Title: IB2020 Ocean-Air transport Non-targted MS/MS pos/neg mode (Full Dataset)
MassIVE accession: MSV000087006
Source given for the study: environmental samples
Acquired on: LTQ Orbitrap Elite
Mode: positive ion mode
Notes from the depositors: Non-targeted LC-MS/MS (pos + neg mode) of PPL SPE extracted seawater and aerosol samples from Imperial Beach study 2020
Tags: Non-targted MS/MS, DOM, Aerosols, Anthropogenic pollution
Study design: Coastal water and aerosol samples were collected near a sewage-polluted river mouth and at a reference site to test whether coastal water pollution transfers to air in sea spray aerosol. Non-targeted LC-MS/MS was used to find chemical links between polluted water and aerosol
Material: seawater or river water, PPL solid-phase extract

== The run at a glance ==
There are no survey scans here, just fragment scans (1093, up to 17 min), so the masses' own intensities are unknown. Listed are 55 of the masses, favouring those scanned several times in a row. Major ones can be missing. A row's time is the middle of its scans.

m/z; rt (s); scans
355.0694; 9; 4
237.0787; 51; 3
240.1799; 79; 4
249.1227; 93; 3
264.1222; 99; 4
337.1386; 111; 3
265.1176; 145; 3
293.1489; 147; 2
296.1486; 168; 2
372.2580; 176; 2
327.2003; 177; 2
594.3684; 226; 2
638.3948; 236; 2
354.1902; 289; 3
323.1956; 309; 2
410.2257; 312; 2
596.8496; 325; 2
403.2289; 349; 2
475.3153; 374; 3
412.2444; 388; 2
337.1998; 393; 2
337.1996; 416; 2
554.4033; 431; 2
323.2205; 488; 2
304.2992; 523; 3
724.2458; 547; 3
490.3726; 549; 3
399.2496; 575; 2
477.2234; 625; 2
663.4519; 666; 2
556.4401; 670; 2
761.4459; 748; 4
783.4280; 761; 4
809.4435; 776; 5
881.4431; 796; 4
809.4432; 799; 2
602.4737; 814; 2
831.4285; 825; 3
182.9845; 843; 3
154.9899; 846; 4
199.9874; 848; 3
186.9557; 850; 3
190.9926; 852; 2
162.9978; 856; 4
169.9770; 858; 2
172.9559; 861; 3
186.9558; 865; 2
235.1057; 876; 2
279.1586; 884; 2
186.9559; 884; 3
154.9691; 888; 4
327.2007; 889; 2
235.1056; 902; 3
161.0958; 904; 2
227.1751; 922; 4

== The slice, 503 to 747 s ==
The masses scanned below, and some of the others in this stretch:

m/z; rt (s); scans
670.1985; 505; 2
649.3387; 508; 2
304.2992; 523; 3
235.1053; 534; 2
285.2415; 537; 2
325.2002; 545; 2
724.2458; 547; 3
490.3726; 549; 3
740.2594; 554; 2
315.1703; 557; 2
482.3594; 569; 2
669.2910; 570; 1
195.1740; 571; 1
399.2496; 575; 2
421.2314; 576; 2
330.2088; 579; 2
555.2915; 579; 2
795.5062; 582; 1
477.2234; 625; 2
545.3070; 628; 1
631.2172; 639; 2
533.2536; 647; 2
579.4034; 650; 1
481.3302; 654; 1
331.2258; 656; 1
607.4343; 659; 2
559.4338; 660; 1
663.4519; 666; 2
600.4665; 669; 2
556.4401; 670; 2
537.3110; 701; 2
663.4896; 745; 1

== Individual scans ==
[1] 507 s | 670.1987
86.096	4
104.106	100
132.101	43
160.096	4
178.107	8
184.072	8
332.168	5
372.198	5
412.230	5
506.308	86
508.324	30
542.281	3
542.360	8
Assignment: By mass alone: 132.101 C6H14NO2+, 104.106 C5H14NO+. Often a marker: 104.106 (choline); isomers are possible. No confident formula. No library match.

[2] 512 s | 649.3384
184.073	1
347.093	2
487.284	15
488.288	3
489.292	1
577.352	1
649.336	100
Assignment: Likely formula C29H54O14 ([M+Na]+, ion C29H54NaO14+).
Annotated peaks:
  m/z 649.336 C29H54NaO14+ (precursor)
  m/z 487.284 C23H44NaO9+
  m/z 347.093 C12H20NaO10+

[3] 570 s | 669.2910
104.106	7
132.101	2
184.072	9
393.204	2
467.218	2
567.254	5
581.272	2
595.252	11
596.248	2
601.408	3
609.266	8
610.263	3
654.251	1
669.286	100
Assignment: By mass alone: 132.101 C6H14NO2+, 104.106 C5H14NO+. Often a marker: 104.106 (choline); isomers are possible. No confident formula. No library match.

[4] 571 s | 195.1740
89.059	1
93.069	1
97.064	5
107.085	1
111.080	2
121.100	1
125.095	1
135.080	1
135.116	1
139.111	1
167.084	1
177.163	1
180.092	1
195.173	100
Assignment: Likely formula C13H22O ([M+H]+, ion C13H23O+). Likely class: Organooxygen compounds.
Annotated peaks:
  m/z 195.173 C13H23O+ (precursor)
  m/z 177.163 C13H21+ loss of H2O
  m/z 139.111 C9H15O+ loss of C4H8
  m/z 135.116 C10H15+ loss of C3H8O
  m/z 125.095 C8H13O+ loss of C5H10
  m/z 121.100 C9H13+ loss of C4H10O
  m/z 111.080 C7H11O+ loss of C6H12
  m/z 107.085 C8H11+ loss of C5H12O
  m/z 97.064 C6H9O+ loss of C7H14
  m/z 93.069 C7H9+

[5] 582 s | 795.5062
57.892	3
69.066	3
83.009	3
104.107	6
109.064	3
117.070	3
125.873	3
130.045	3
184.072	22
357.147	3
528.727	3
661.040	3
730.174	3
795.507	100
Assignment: By mass alone: 109.064 C7H9O+, 104.107 C5H14NO+. Often a marker: 104.107 (choline); isomers are possible. No confident formula. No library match.

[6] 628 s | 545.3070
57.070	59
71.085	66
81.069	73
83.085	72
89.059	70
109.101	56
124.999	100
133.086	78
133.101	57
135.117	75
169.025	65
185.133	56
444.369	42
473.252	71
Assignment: Ion formula probably C29H46NaO8+.
Annotated peaks:
  m/z 169.025 C9H6NaO2+
  m/z 135.117 C10H15+
  m/z 109.101 C8H13+
  m/z 83.085 C6H11+
  m/z 81.069 C6H9+
  m/z 71.085 C5H11+
  m/z 57.070 C4H9+

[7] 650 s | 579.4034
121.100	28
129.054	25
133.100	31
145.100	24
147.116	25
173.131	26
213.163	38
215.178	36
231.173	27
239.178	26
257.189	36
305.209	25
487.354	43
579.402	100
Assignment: Level 4: C37H55O5+.
Annotated peaks:
  m/z 579.402 C37H55O5+ (precursor)
  m/z 487.354 C34H47O2+ loss of C3H8O3
  m/z 305.209 C19H29O3+
  m/z 257.189 C18H25O+
  m/z 239.178 C18H23+
  m/z 231.173 C16H23O+
  m/z 215.178 C16H23+
  m/z 213.163 C16H21+
  m/z 173.131 C13H17+
  m/z 147.116 C11H15+
  m/z 145.100 C11H13+
  m/z 133.100 C10H13+
  m/z 129.054 C6H9O3+
  m/z 121.100 C9H13+

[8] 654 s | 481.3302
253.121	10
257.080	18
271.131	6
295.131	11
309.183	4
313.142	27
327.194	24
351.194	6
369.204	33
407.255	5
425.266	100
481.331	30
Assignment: Ion formula probably C31H45O4+.
Annotated peaks:
  m/z 481.331 C31H45O4+ (precursor)
  m/z 425.266 C27H37O4+ loss of C4H8
  m/z 407.255 C27H35O3+ loss of C4H10O
  m/z 369.204 C23H29O4+
  m/z 351.194 C23H27O3+
  m/z 327.194 C21H27O3+
  m/z 313.142 C19H21O4+
  m/z 309.183 C21H25O2+
  m/z 295.131 C19H19O3+
  m/z 271.131 C17H19O3+
  m/z 257.080 C15H13O4+
  m/z 253.121 C17H17O2+

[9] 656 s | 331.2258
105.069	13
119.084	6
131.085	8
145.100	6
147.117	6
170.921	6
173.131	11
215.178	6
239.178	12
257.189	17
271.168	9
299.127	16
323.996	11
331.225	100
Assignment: Ion formula C21H31O3+; adduct and structure open.
Annotated peaks:
  m/z 331.225 C21H31O3+ (precursor)
  m/z 271.168 C18H23O2+ loss of C3H8O
  m/z 257.189 C18H25O+ loss of C3H6O2
  m/z 239.178 C18H23+ loss of C3H8O3
  m/z 215.178 C16H23+
  m/z 173.131 C13H17+
  m/z 147.117 C11H15+
  m/z 145.100 C11H13+
  m/z 131.085 C10H11+
  m/z 119.084 C9H11+
  m/z 105.069 C8H9+
Chance of each structure for C21H30O3 [M+H]+:
  0.16 Nandrolone propionate, CCC(=O)OC1CCC2C3CCC4=CC(=O)CCC4C3CCC12C
  0.13 17beta-Hydroxy-A-norandrost-3(5)-en-2-one propionate, CCC(=O)OC1CCC2C3CCC4=CC(=O)CC4(C)C3CCC12C
  0.06 CCC(=O)OC1CCC2C3CCC4=C(CCC(=O)C4)C3CCC12C
  0.65 something else

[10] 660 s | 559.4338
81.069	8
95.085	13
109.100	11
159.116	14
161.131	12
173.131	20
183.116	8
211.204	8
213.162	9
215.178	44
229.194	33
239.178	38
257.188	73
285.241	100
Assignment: Ion formula C35H59O5+; adduct and structure open.
Annotated peaks:
  m/z 285.241 C17H33O3+
  m/z 257.188 C18H25O+
  m/z 239.178 C18H23+
  m/z 229.194 C17H25+
  m/z 215.178 C16H23+
  m/z 213.162 C16H21+
  m/z 211.204 C14H27O+
  m/z 183.116 C14H15+
  m/z 173.131 C13H17+
  m/z 161.131 C12H17+
  m/z 159.116 C12H15+
  m/z 109.100 C8H13+
  m/z 95.085 C7H11+
  m/z 81.069 C6H9+

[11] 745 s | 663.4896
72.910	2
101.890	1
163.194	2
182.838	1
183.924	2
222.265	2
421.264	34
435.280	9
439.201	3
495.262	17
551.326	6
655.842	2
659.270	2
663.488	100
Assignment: Likely formula C36H68N2O7 ([M+Na]+, ion C36H68N2NaO7+).
Annotated peaks:
  m/z 663.488 C36H68N2NaO7+ (precursor)
  m/z 435.280 C22H40N2NaO5+
  m/z 421.264 C21H38N2NaO5+
Chance of each structure for C36H68N2O7 [M+Na]+:
  0.19 CC(C)CCCCCCCCCCCC(=O)OC(CCCCCCCCCCC(C)C)CC(=O)NCC(=O)NC(CO)C(=O)O
  0.08 NAGlySer 15:0/16:0, CCCCCCCCCCCCCCC(=O)OC(CCCCCCCC)CCCCCCC(=O)NCC(=O)NC(CO)C(=O)O
  0.06 COC(=O)C(CO)NC(=O)CNC(=O)CC(CCCCCCCCCC(C)C)OC(=O)CCCCCCCCCCCC(C)C (in silico)
  0.04 Topostin D (D640), CCCCCCCCCCCCCC(CC(=O)NCC(=O)NC(CO)C(=O)O)OC(=O)CCCCCCCCCCCC(C)C
  0.03 CC(C)CCCCCCCCCCCC(CC(=O)NCC(=O)NC(CO)C(=O)O)OC(=O)CCCCCCCCCCC(C)C (in silico)
  0.60 something else

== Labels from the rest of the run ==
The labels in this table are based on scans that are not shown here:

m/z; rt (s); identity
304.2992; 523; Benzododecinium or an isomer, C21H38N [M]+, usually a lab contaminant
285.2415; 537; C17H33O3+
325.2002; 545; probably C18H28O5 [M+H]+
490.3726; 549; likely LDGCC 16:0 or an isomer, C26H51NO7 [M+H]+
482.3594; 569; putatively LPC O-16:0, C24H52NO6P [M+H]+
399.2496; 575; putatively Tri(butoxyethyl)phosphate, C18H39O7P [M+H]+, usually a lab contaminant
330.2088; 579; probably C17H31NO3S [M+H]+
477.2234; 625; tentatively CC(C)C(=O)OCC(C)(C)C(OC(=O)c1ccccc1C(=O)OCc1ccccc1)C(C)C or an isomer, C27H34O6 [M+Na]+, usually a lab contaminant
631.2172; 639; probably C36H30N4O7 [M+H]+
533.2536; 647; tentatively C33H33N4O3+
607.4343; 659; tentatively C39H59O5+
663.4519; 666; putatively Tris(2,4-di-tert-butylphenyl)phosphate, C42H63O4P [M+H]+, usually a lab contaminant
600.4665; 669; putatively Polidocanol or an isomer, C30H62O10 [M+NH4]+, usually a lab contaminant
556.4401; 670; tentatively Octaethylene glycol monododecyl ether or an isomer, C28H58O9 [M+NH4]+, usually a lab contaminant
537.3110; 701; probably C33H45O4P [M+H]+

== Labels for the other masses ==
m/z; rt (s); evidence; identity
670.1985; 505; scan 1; unknown
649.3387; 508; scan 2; probably C29H54O14 [M+Na]+
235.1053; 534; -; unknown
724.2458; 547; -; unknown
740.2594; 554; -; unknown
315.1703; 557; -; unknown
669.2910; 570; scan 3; unknown
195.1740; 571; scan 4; probably C13H22O [M+H]+
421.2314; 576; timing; probably [M+Na]+ of the molecule that gives 399.2496 (putatively Tri(butoxyethyl)phosphate), usually a lab contaminant
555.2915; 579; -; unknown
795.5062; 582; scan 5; unknown
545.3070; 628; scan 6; tentatively C29H46NaO8+
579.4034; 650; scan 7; C37H55O5+
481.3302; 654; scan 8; tentatively C31H45O4+
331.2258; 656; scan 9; C21H31O3+
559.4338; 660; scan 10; C35H59O5+
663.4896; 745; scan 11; probably C36H68N2O7 [M+Na]+

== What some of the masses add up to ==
- At 575 s, 2 masses probably come from one molecule, putatively Tri(butoxyethyl)phosphate (C18H39O7P), usually a lab contaminant: 399.2496 [M+H]+ and 421.2314 [M+Na]+.